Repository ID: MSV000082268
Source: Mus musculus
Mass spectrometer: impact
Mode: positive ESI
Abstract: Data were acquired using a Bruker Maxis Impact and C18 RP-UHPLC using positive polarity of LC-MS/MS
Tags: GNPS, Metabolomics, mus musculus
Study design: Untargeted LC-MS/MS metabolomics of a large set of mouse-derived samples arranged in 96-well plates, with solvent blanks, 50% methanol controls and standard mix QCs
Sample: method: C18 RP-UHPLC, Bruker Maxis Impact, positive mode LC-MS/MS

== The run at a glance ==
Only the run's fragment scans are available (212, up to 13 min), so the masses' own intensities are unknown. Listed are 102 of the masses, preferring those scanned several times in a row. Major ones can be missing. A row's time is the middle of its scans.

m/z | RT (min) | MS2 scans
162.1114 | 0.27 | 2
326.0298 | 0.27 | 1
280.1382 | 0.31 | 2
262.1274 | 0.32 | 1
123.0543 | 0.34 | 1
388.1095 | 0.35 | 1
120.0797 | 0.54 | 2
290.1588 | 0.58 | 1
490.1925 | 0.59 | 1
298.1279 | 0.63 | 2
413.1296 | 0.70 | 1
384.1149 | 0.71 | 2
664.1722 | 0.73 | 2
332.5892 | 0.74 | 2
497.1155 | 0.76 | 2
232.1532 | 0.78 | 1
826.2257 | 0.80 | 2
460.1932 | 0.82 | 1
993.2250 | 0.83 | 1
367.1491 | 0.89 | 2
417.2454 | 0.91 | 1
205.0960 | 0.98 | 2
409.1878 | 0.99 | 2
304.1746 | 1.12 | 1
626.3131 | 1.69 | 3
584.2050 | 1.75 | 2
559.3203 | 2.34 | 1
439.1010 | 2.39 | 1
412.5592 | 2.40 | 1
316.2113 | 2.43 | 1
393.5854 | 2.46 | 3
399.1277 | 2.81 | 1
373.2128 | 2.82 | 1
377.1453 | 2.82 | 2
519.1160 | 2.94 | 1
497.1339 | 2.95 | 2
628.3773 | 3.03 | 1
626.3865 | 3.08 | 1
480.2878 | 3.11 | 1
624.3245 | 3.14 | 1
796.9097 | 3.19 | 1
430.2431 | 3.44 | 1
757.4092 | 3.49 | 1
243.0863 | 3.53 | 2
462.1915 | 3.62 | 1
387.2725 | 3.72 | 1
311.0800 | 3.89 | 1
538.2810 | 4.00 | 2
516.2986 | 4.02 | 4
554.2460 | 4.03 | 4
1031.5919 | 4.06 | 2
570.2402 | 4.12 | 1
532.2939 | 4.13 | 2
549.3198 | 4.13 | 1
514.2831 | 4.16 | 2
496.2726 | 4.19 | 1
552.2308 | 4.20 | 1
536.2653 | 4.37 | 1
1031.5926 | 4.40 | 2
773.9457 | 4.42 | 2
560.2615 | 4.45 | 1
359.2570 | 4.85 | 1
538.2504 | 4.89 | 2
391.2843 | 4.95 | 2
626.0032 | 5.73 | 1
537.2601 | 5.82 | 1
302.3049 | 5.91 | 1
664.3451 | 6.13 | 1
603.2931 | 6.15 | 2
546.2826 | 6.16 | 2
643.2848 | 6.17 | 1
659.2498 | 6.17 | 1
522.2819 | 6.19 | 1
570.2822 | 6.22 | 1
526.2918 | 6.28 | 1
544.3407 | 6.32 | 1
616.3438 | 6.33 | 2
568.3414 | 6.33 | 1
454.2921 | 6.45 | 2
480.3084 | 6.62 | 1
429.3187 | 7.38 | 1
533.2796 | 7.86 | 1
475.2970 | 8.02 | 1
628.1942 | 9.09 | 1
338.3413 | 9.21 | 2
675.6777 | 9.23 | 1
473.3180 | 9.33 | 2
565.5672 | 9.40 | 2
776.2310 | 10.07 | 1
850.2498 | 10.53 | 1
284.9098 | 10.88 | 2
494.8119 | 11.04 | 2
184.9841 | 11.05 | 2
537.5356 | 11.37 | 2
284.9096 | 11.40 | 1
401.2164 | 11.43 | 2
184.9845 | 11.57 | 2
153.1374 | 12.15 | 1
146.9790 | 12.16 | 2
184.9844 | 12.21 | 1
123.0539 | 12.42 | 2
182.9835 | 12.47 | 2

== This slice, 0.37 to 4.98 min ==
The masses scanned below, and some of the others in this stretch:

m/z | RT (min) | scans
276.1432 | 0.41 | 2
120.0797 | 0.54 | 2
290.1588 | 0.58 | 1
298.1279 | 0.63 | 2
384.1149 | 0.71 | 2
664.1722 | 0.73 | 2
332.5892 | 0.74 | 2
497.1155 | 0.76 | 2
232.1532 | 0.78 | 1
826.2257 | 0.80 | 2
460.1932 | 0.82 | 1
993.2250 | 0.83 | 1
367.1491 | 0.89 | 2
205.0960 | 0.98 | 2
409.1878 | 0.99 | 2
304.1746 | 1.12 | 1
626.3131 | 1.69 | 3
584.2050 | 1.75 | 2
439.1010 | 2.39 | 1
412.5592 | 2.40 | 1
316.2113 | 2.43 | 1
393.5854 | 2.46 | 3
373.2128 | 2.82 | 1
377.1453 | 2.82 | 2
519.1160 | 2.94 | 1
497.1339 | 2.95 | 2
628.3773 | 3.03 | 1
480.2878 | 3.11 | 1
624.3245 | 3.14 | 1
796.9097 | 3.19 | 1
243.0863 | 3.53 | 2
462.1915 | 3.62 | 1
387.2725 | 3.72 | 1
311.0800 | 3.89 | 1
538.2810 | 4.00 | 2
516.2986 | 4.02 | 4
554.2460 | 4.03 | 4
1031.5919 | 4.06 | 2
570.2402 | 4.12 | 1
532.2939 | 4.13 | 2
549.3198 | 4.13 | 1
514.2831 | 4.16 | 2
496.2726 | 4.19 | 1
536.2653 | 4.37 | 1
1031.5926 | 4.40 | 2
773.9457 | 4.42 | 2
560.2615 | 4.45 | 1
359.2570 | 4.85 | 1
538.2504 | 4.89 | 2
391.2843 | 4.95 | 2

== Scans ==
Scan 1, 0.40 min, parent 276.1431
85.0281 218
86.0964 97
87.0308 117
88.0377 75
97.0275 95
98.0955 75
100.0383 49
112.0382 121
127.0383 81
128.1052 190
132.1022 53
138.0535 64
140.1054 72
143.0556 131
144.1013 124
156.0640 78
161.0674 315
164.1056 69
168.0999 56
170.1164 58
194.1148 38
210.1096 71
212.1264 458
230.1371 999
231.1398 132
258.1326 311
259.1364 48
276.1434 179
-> Composition C12H22NO6+; not identified further. Class: Carboxylic acids and derivatives.
Peak formulas, by exact mass:
- m/z 276.1434 C12H22NO6+ (precursor)
- m/z 258.1326 C12H20NO5+ (loss of H2O)
- m/z 230.1371 C11H20NO4+ (loss of CH2O2)
- m/z 212.1264 C11H18NO3+ (loss of CH2O2 + H2O)
- m/z 170.1164 C9H16NO2+ (loss of C3H6O4)
- m/z 168.0999 C9H14NO2+ (loss of C3H8O4)
- m/z 164.1056 C10H14NO+
- m/z 156.0640 C7H10NO3+ (loss of C5H12O3)
- m/z 144.1013 C7H14NO2+ (loss of C5H8O4)
- m/z 140.1054 C8H14NO+ (loss of C4H8O5)
- m/z 138.0535 C7H8NO2+
- m/z 128.1052 C7H14NO+ (loss of C5H8O5)
- m/z 127.0383 C6H7O3+ (loss of C6H15NO3)
- m/z 112.0382 C5H6NO2+ (loss of C7H16O4)
- m/z 100.0383 C4H6NO2+ (loss of C8H16O4)
- m/z 98.0955 C6H12N+ (loss of C6H10O6)
- m/z 97.0275 C5H5O2+ (loss of C7H17NO4)
- m/z 88.0377 C3H6NO2+ (loss of C9H16O4)
- m/z 86.0964 C5H12N+ (loss of C7H10O6)
- m/z 85.0281 C4H5O2+ (loss of C8H17NO4)

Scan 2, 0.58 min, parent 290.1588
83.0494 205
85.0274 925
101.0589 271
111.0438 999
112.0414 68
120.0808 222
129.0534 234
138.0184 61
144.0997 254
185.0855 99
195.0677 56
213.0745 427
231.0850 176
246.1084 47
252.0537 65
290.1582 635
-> CAR 6:1;O2, C13H23NO6, [M+H]+; acylcarnitine by its class-specific fragments. The places of the oxygens and of any double bond are not determined.
Peak formulas, by exact mass:
- m/z 290.1582 C13H24NO6+ (precursor)
- m/z 231.0850 C10H15O6+ (loss of C3H9N)
- m/z 213.0745 C10H13O5+
- m/z 138.0184 C6H4NO3+
- m/z 129.0534 C6H9O3+ (loss of C7H15NO3)
- m/z 120.0808 C8H10N+
- m/z 111.0438 C6H7O2+ (loss of C7H17NO4)
- m/z 101.0589 C5H9O2+ (loss of C8H15NO4)
- m/z 85.0274 C4H5O2+
- m/z 83.0494 C5H7O+

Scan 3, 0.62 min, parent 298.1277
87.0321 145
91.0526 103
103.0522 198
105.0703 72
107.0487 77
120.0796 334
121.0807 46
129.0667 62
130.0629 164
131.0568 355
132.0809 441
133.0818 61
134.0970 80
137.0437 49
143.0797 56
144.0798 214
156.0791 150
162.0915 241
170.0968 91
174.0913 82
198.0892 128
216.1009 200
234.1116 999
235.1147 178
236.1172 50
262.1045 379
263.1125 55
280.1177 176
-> Likely formula C14H19NO6 ([M+H]+, ion C14H20NO6+). Class: Carboxylic acids and derivatives.
Possible structures for C14H19NO6 [M+H]+ (probability):
- O=C(O)C(Cc1ccccc1)NCC1(O)OCC(O)C1O: 0.28
- O=CC(NC(Cc1ccccc1)C(=O)O)C(O)C(O)CO (in silico): 0.05
- O=C(O)C(Cc1ccccc1)N=CC(O)C(O)C(O)CO (in silico): 0.03
- none of these: 0.64
Peak formulas, by exact mass:
- m/z 262.1045 C14H16NO4+ (loss of 2 H2O)
- m/z 234.1116 C13H16NO3+ (loss of CH2O2 + H2O)
- m/z 216.1009 C13H14NO2+
- m/z 198.0892 C13H12NO+
- m/z 156.0791 C11H10N+
- m/z 144.0798 C10H10N+ (loss of C4H10O6)
- m/z 137.0437 C4H9O5+ (loss of C10H11NO)
- m/z 132.0809 C9H10N+ (loss of C5H10O6)
- m/z 120.0796 C8H10N+ (loss of C6H10O6)
- m/z 107.0487 C7H7O+ (loss of C7H13NO5)

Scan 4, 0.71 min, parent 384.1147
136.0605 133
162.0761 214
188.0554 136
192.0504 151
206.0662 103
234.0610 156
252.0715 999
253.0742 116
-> Level 2: S-N6-succinyladenosine | C14H17N5O8 | [M+H]+ | O=C(O)CC(Nc1ncnc2c1ncn2C1OC(CO)C(O)C1O)C(=O)O Isomers are not excluded. Class: Nucleosides, nucleotides, and analogues > Purine nucleosides.
Peak formulas, by exact mass:
- m/z 252.0715 C9H10N5O4+ (piece *n1cnc2c(NC(CC(=O)O)C(=O)O)ncnc21)
- m/z 234.0610 C9H8N5O3+ (loss of C5H10O5)
- m/z 206.0662 C8H8N5O2+ (loss of C6H10O6)
- m/z 192.0504 C7H6N5O2+ (loss of C7H12O6)
- m/z 188.0554 C8H6N5O+ (loss of C6H12O7)
- m/z 162.0761 C7H8N5+

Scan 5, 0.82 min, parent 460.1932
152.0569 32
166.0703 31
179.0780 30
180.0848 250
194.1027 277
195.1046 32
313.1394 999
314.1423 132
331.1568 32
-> Best structure, with high confidence: 5-methyltetrahydrofolic acid, CN1c2c(nc(N)[nH]c2=O)NCC1CNc1ccc(C(=O)NC(CCC(=O)O)C(=O)O)cc1 (C20H25N7O6, [M+H]+). Class: Pteridines and derivatives.
Possible structures for C20H25N7O6 [M+H]+ (probability):
- 5-methyltetrahydrofolic acid, CN1c2c(nc(N)[nH]c2=O)NCC1CNc1ccc(C(=O)NC(CCC(=O)O)C(=O)O)cc1: 0.92
- none of these: 0.08
Peak formulas, by exact mass:
- m/z 313.1394 C15H17N6O2+ (piece *C(=O)c1ccc(NCC2CNc3nc(N)[nH]c(=O)c3N2C)cc1)
- m/z 194.1027 C8H12N5O+ (piece *CC1CNc2nc(N)[nH]c(=O)c2N1C)
- m/z 180.0848 C6H14NO5+

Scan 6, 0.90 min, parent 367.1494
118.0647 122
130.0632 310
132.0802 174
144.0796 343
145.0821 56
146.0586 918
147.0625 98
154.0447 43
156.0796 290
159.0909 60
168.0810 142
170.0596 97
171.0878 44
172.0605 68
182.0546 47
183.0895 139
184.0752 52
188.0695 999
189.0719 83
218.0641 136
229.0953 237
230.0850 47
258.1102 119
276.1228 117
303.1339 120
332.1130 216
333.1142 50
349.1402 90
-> Neutral formula C17H22N2O7 ([M+H]+); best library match 1-beta-D-Glucopyranosyl-L-tryptophan, SMILES NC(Cc1cn(C2OC(CO)C(O)C(O)C2O)c2ccccc12)C(=O)O. Class: Nucleosides, nucleotides, and analogues / Nucleoside and nucleotide analogues.
Peak formulas, by exact mass:
- m/z 258.1102 C15H16NO3+ (loss of C2H7NO4)
- m/z 229.0953 C13H13N2O2+ (loss of C4H10O5)
- m/z 218.0641 C8H12NO6+ (loss of C9H11NO)
- m/z 188.0695 C11H10NO2+ (loss of C6H13NO5)
- m/z 184.0752 C12H10NO+ (loss of C5H13NO6)
- m/z 183.0895 C12H11N2+ (loss of C5H12O7)
- m/z 170.0596 C11H8NO+ (loss of C6H15NO6)
- m/z 159.0909 C10H11N2+ tryptophan immonium
- m/z 156.0796 C11H10N+
- m/z 146.0586 C9H8NO+
- m/z 144.0796 C10H10N+
- m/z 132.0802 C9H10N+
- m/z 118.0647 C8H8N+

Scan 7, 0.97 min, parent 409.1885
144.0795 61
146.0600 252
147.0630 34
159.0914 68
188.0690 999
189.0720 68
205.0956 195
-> Composition C22H25N4O4+; not identified further. Class: Indoles and derivatives.
Peak formulas, by exact mass:
- m/z 205.0956 C11H13N2O2+
- m/z 188.0690 C11H10NO2+
- m/z 159.0914 C10H11N2+
- m/z 146.0600 C9H8NO+
- m/z 144.0795 C10H10N+

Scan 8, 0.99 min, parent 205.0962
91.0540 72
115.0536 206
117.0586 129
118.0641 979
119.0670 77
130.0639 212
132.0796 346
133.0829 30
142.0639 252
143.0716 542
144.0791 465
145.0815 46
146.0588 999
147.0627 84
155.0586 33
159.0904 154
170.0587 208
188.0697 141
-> Tryptophan, C11H12N2O2, [M+H]+, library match (level 2). SMILES NC(Cc1c[nH]c2ccccc12)C(=O)O Regioisomers cannot be ruled out by MS2.
Peak formulas, by exact mass:
- m/z 188.0697 C11H10NO2+ (loss of NH3)
- m/z 170.0587 C11H8NO+ (loss of H2O + NH3)
- m/z 159.0904 C10H11N2+ tryptophan immonium
- m/z 146.0588 C9H8NO+ (loss of C2H5NO)
- m/z 144.0791 C10H10N+ (loss of CH3NO2)
- m/z 143.0716 C10H9N+•
- m/z 142.0639 C10H8N+ (loss of CH5NO2)
- m/z 132.0796 C9H10N+ (piece *Cc1c[nH]c2ccccc12)
- m/z 130.0639 C9H8N+ indolylmethyl (quinolinium)
- m/z 118.0641 C8H8N+ (piece *c1c[nH]c2ccccc12)
- m/z 115.0536 C9H7+ (loss of C2H6N2O2)
- m/z 91.0540 C7H7+ (loss of C4H6N2O2)

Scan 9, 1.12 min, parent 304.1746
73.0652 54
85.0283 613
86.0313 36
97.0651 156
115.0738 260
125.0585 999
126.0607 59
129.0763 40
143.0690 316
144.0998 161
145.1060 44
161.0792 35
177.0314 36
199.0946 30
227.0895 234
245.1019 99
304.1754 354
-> CAR 7:1;O2, C14H25NO6, [M+H]+; acylcarnitine by its class-specific fragments. The places of the oxygens and of any double bond are not determined.
Peak formulas, by exact mass:
- m/z 304.1754 C14H26NO6+ (precursor)
- m/z 227.0895 C11H15O5+
- m/z 143.0690 C7H11O3+ (loss of C7H15NO3)
- m/z 125.0585 C7H9O2+ (loss of C7H17NO4)
- m/z 115.0738 C6H11O2+ (loss of C8H15NO4)
- m/z 97.0651 C6H9O+
- m/z 85.0283 C4H5O2+
- m/z 73.0652 C4H9O+

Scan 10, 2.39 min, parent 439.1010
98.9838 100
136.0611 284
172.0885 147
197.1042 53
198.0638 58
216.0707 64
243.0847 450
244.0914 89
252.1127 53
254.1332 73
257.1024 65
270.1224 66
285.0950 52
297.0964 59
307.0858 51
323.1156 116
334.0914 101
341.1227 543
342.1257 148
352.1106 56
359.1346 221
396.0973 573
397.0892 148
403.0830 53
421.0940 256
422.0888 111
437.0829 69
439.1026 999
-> Formula only (level 4): ion C15H17FN8O5P+; adduct uncertain.
Peak formulas, by exact mass:
- m/z 439.1026 C15H17FN8O5P+ (precursor)
- m/z 397.0892 C13H15FN8O4P+ (loss of C2H2O)
- m/z 396.0973 C14H16FN7O4P+ (loss of HNCO)
- m/z 359.1346 C15H16FN8O2+ (loss of HPO3)
- m/z 252.1127 C12H15FN3O2+ (loss of C3H2N5O3P)
- m/z 98.9838 H4O4P+

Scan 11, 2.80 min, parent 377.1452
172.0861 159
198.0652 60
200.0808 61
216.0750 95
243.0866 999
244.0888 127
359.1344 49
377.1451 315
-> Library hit: Riboflavin; C17H20N4O6; [M+H]+; c1(C)cc2c(cc1C)nc1c(=O)[nH]c(=O)nc-1n2CC(O)C(O)C(O)CO. Isomers are not excluded.
Peak formulas, by exact mass:
- m/z 377.1451 C17H21N4O6+ (precursor)
- m/z 359.1344 C17H19N4O5+ (loss of H2O)
- m/z 243.0866 C12H11N4O2+ (piece *n1c2nc(=O)[nH]c(=O)c-2nc2cc(C)c(C)cc21)
- m/z 200.0808 C11H10N3O+ (loss of C6H11NO5)
- m/z 198.0652 C11H8N3O+ (loss of C6H13NO5)
- m/z 172.0861 C10H10N3+

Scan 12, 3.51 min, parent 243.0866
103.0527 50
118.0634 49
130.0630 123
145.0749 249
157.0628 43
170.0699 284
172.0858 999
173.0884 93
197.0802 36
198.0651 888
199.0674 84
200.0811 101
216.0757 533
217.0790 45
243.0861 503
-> [M+H]+ of lumichrome (C12H10N4O2); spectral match. Cc1cc2nc3[nH]c(=O)[nH]c(=O)c3nc2cc1C No standard was run, so an isomer is possible. Belongs to Organoheterocyclic compounds / Pteridines and derivatives.
Peak formulas, by exact mass:
- m/z 243.0861 C12H11N4O2+ (precursor)
- m/z 216.0757 C11H10N3O2+ (loss of HCN)
- m/z 200.0811 C11H10N3O+ (loss of HNCO)
- m/z 198.0651 C11H8N3O+ (loss of CH3NO)
- m/z 197.0802 C11H9N4+ (loss of CH2O2)
- m/z 172.0858 C10H10N3+ (loss of C2HNO2)
- m/z 170.0699 C10H8N3+ (loss of C2H3NO2)
- m/z 145.0749 C9H9N2+ (loss of C3H2N2O2)
- m/z 118.0634 C8H8N+ (loss of C4H3N3O2)
- m/z 103.0527 C8H7+ (loss of C4H4N4O2)

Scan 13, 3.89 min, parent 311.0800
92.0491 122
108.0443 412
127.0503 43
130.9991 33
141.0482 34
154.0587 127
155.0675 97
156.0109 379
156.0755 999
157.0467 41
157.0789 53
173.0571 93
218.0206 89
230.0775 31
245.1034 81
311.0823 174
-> [M+H]+, C12H14N4O4S, COc1cc(NS(=O)(=O)c2ccc(N)cc2)nc(OC)n1, Sulfadimethoxine [level 2] Alternative with the same formula: Sulfadoxine (COc1ncnc(NS(=O)(=O)c2ccc(N)cc2)c1OC). Belongs to Benzene and substituted derivatives.
Peak formulas, by exact mass:
- m/z 311.0823 C12H15N4O4S+ (precursor)
- m/z 218.0206 C6H8N3O4S+ (loss of C6H7N)
- m/z 156.0755 C6H10N3O2+ (loss of C6H5NO2S)
- m/z 156.0109 C6H6NO2S+ (loss of C6H9N3O2)
- m/z 127.0503 C5H7N2O2+ (loss of C7H8N2O2S)
- m/z 108.0443 C6H6NO+
- m/z 92.0491 C6H6N+

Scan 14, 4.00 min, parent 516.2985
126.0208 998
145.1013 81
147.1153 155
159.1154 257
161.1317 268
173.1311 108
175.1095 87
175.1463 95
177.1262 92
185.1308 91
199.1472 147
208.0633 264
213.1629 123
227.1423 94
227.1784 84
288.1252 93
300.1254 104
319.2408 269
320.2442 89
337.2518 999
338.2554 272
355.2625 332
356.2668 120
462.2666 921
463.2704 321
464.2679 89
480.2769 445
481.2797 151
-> Putatively taurohyocholic acid (C26H45NO7S, [M+H]+): CC(CCC(=O)NCCS(=O)(=O)O)C1CCC2C3C(O)C(O)C4CC(O)CCC4(C)C3CCC12C.
Peak formulas, by exact mass:
- m/z 480.2769 C26H42NO5S+ (loss of 2 H2O)
- m/z 337.2518 C24H33O+
- m/z 319.2408 C24H31+
- m/z 300.1254 C14H22NO4S+
- m/z 288.1252 C13H22NO4S+
- m/z 227.1784 C17H23+
- m/z 227.1423 C16H19O+
- m/z 213.1629 C16H21+
- m/z 208.0633 C7H14NO4S+ (piece *C(C)CCC(=O)NCCS(=O)(=O)O)
- m/z 199.1472 C15H19+
- m/z 185.1308 C14H17+
- m/z 177.1262 C12H17O+
- m/z 175.1463 C13H19+
- m/z 173.1311 C13H17+
- m/z 161.1317 C12H17+
- m/z 159.1154 C12H15+
- m/z 147.1153 C11H15+
- m/z 126.0208 C2H8NO3S+

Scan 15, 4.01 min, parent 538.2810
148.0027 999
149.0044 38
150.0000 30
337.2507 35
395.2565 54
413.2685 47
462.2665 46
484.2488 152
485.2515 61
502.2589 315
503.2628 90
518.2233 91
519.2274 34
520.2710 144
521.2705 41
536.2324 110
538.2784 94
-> Elutes with scan 14, and the two masses fit one molecule, C26H45NO7S, as [M+H]+ there and [M+Na]+ here. So this ion is probably C26H45NNaO7S+.
Peak formulas, by exact mass:
- m/z 538.2784 C26H45NNaO7S+ (precursor)
- m/z 462.2665 C26H40NO4S+
- m/z 395.2565 C21H40NaO3S+ (loss of C5H5NO4)

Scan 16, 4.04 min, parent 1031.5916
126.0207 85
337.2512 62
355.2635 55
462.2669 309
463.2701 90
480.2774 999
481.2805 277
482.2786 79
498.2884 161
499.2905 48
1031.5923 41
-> Elutes with scan 14, and together they fit one molecule, C26H45NO7S, as [M+H]+ there and [2M+H]+ here. So this ion is probably C52H91N2O14S2+.
Peak formulas, by exact mass:
- m/z 1031.5923 C52H91N2O14S2+ (precursor)
- m/z 355.2635 C21H39O2S+
- m/z 126.0207 C2H8NO3S+

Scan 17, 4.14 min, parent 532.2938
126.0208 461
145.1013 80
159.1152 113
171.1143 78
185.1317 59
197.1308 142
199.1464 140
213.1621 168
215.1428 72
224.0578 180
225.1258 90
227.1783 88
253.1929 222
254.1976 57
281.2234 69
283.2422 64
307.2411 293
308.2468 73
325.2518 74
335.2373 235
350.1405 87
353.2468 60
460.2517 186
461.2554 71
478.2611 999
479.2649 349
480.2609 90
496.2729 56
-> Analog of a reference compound (CC(CCC(O)C(C)C(=O)NCCS(=O)(=O)O)C1CCC2C3C(O)CC4CC(O)CCC4(C)C3CC(O)C12C); mass difference -42.0470, -C3H6. 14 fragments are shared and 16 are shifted. Ion C26H46NO8S+, neutral C26H45NO8S. The formula is firmer than the structure.
Peak formulas, by exact mass:
- m/z 480.2609 C22H42NO8S+ (loss of C4H4)
- m/z 478.2611 C26H40NO5S+ (loss of 3 H2O)
- m/z 335.2373 C21H35OS+ (loss of C5H11NO7)
- m/z 307.2411 C23H31+
- m/z 281.2234 C21H29+
- m/z 253.1929 C19H25+
- m/z 227.1783 C17H23+
- m/z 225.1258 C16H17O+
- m/z 213.1621 C16H21+
- m/z 199.1464 C15H19+
- m/z 197.1308 C15H17+
- m/z 185.1317 C14H17+
- m/z 159.1152 C12H15+
- m/z 126.0208 C2H8NO3S+

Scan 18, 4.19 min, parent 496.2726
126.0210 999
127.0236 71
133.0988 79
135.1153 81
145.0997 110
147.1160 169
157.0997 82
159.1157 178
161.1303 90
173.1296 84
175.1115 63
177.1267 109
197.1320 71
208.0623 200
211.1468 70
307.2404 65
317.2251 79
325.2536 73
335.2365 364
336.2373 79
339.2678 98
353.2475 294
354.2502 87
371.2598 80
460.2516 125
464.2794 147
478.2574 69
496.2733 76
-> Composition C26H42NO6S+; not identified further.
Peak formulas, by exact mass:
- m/z 496.2733 C26H42NO6S+ (precursor)
- m/z 478.2574 C26H40NO5S+ (loss of H2O)
- m/z 371.2598 C21H39O3S+ (loss of C5H3NO3)
- m/z 353.2475 C21H37O2S+ (loss of C5H5NO4)
- m/z 339.2678 C21H39OS+ (loss of C5H3NO5)
- m/z 335.2365 C21H35OS+ (loss of C5H7NO5)
- m/z 325.2536 C20H37OS+ (loss of C6H5NO5)
- m/z 317.2251 C24H29+
- m/z 307.2404 C23H31+
- m/z 211.1468 C16H19+
- m/z 208.0623 C7H14NO4S+
- m/z 197.1320 C15H17+
- m/z 177.1267 C12H17O+
- m/z 175.1115 C12H15O+
- m/z 159.1157 C12H15+
- m/z 157.0997 C12H13+
- m/z 147.1160 C11H15+
- m/z 145.0997 C11H13+
- m/z 135.1153 C10H15+
- m/z 126.0210 C2H8NO3S+

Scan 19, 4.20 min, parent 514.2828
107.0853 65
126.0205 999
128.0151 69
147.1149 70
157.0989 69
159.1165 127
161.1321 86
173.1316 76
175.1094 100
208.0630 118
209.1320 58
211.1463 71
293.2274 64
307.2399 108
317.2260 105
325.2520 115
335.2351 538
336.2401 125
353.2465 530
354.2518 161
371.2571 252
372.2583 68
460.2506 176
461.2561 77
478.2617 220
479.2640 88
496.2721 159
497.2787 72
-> Level 3: related to the [M+H-H2O]+ ion of taurohyocholic acid, CC(CCC(=O)NCCS(=O)(=O)O)C1CCC2C3C(O)C(O)C4CC(O)CCC4(C)C3CCC12C, with +O (+15.9949 Da). (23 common, 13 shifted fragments) That gives C26H44NO7S+. Probably an extra oxygen (hydroxylated or oxidized form); the site is not known. The scaffold is a hypothesis.
Peak formulas, by exact mass:
- m/z 353.2465 C24H33O2+
- m/z 335.2351 C24H31O+
- m/z 325.2520 C23H33O+
- m/z 211.1463 C16H19+
- m/z 209.1320 C16H17+
- m/z 208.0630 C7H14NO4S+
- m/z 173.1316 C13H17+
- m/z 161.1321 C12H17+
- m/z 159.1165 C12H15+
- m/z 147.1149 C11H15+
- m/z 126.0205 C2H8NO3S+
- m/z 107.0853 C8H11+

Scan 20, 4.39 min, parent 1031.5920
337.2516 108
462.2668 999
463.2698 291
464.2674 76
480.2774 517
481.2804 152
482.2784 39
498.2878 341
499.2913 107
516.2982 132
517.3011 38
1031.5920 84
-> Composition C52H91N2O14S2+; not identified further. Class: Steroids and steroid derivatives.
Peak formulas, by exact mass:
- m/z 1031.5920 C52H91N2O14S2+ (precursor)
- m/z 337.2516 C24H33O+

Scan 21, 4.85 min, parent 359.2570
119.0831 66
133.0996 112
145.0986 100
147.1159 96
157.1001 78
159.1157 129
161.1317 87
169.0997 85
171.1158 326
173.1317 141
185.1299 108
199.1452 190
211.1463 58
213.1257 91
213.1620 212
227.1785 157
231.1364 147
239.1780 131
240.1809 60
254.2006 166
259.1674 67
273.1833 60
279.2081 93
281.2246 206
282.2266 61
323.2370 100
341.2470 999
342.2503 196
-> [M+H-2H2O]+ of C23H38O5; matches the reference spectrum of CC(CC(=O)O)C1CCC2C3C(O)CC4CC(O)CCC4(C)C3CC(O)C12C. Regioisomers cannot be ruled out by MS2.
Peak formulas, by exact mass:
- m/z 341.2470 C23H33O2+ (loss of H2O)
- m/z 281.2246 C21H29+ (loss of C2H6O3)
- m/z 279.2081 C21H27+
- m/z 273.1833 C18H25O2+ (loss of C5H10O)
- m/z 259.1674 C17H23O2+ (loss of C6H12O)
- m/z 254.2006 C19H26+•
- m/z 239.1780 C18H23+ (loss of C5H12O3)
- m/z 231.1364 C15H19O2+ (loss of C8H16O)
- m/z 227.1785 C17H23+ (loss of C6H12O3)
- m/z 213.1620 C16H21+ (loss of C7H14O3)
- m/z 213.1257 C15H17O+ (loss of C8H18O2)
- m/z 211.1463 C16H19+ (loss of C7H16O3)
- m/z 173.1317 C13H17+ (loss of C10H18O3)
- m/z 171.1158 C13H15+ (loss of C10H20O3)
- m/z 169.0997 C13H13+ (loss of C10H22O3)
- m/z 161.1317 C12H17+ (loss of C11H18O3)
- m/z 159.1157 C12H15+
- m/z 157.1001 C12H13+
- m/z 147.1159 C11H15+
- m/z 133.0996 C10H13+

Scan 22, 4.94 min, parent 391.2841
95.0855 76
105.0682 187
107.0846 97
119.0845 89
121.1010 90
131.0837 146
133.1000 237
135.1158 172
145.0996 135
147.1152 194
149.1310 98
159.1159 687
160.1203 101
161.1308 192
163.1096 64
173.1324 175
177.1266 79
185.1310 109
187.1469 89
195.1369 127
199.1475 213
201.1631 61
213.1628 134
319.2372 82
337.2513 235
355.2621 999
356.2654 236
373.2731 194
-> Likely formula C24H38O4 ([M+H]+, ion C24H39O4+).
Possible structures for C24H38O4 [M+H]+ (probability):
- CC(CCC(=O)O)C1CCC2C3CC(=O)C4CC(O)CCC4(C)C3CCC12C: 0.09
- 3beta,7beta-Dihydroxychol-5-en-24-oic Acid, CC(CCC(=O)O)C1CCC2C3C(O)C=C4CC(O)CCC4(C)C3CCC12C: 0.05
- none of these: 0.86
Peak formulas, by exact mass:
- m/z 373.2731 C24H37O3+ (loss of H2O)
- m/z 355.2621 C24H35O2+ (loss of 2 H2O)
- m/z 337.2513 C24H33O+ (loss of 3 H2O)
- m/z 213.1628 C16H21+ (loss of C8H18O4)
- m/z 201.1631 C15H21+ (loss of C9H18O4)
- m/z 199.1475 C15H19+ (loss of C9H20O4)
- m/z 195.1369 C12H19O2+ (loss of C12H20O2)
- m/z 187.1469 C14H19+
- m/z 185.1310 C14H17+
- m/z 177.1266 C12H17O+
- m/z 161.1308 C12H17+
- m/z 159.1159 C12H15+
- m/z 149.1310 C11H17+
- m/z 147.1152 C11H15+
- m/z 145.0996 C11H13+
- m/z 135.1158 C10H15+
- m/z 133.1000 C10H13+
- m/z 131.0837 C10H11+
- m/z 121.1010 C9H13+
- m/z 119.0845 C9H11+
- m/z 107.0846 C8H11+
- m/z 105.0682 C8H9+
- m/z 95.0855 C7H11+

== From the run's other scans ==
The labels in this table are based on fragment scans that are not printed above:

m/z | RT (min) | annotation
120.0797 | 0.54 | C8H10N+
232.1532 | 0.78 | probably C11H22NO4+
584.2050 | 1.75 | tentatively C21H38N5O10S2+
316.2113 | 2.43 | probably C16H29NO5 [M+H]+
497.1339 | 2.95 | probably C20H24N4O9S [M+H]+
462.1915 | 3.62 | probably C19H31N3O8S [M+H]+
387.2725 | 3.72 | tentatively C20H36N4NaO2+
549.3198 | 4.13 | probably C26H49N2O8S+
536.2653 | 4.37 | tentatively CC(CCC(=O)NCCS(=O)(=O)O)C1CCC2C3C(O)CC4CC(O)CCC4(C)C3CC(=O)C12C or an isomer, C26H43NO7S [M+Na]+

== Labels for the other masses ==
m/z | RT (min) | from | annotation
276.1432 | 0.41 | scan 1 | C12H22NO6+
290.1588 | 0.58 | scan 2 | CAR 6:1;O2, C13H23NO6 [M+H]+
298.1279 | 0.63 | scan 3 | probably C14H19NO6 [M+H]+
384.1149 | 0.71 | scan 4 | putatively S-N6-succinyladenosine, C14H17N5O8 [M+H]+
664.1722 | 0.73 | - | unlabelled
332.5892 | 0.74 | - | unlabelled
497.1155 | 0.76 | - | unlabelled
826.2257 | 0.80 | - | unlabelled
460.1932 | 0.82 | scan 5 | 5-methyltetrahydrofolic acid, C20H25N7O6 [M+H]+
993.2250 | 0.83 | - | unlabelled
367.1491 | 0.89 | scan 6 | putatively 1-beta-D-Glucopyranosyl-L-tryptophan, C17H22N2O7 [M+H]+
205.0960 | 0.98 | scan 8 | putatively Tryptophan, C11H12N2O2 [M+H]+
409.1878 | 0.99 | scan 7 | C22H25N4O4+
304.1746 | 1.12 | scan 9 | CAR 7:1;O2, C14H25NO6 [M+H]+
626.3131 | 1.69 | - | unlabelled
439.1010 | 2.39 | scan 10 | C15H17FN8O5P+
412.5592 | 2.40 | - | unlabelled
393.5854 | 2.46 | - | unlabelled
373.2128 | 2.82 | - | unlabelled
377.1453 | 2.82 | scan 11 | putatively Riboflavin, C17H20N4O6 [M+H]+
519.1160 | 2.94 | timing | probably [M+Na]+ of the molecule that gives 497.1339 (C20H24N4O9S)
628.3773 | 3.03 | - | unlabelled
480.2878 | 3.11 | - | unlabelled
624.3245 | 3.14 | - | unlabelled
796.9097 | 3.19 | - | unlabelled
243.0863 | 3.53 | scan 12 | putatively lumichrome, C12H10N4O2 [M+H]+
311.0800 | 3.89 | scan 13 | putatively Sulfadimethoxine or an isomer, C12H14N4O4S [M+H]+, often an added standard
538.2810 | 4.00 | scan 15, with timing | probably [M+Na]+ of the molecule that gives 516.2986 (putatively taurohyocholic acid)
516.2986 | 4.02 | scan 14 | putatively taurohyocholic acid, C26H45NO7S [M+H]+
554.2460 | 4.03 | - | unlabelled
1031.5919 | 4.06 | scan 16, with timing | probably [2M+H]+ of the molecule that gives 516.2986 (putatively taurohyocholic acid)
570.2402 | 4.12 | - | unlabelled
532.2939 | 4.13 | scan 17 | C26H46NO8S+
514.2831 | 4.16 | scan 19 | C26H44NO7S+
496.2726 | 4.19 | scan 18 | C26H42NO6S+
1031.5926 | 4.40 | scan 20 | C52H91N2O14S2+
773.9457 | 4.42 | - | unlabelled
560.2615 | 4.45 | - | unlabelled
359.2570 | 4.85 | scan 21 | putatively CC(CC(=O)O)C1CCC2C3C(O)CC4CC(O)CCC4(C)C3CC(O)C12C, C23H38O5 [M+H-2H2O]+
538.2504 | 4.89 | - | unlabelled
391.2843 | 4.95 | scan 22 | probably C24H38O4 [M+H]+

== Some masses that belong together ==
- At 2.95 min, 2 masses probably come from one molecule, C20H24N4O9S: 497.1339 [M+H]+ and 519.1160 [M+Na]+.
- At 4.02 min, 3 masses probably come from one molecule, putatively taurohyocholic acid (C26H45NO7S): 516.2986 [M+H]+, 538.2810 [M+Na]+ and 1031.5919 [2M+H]+.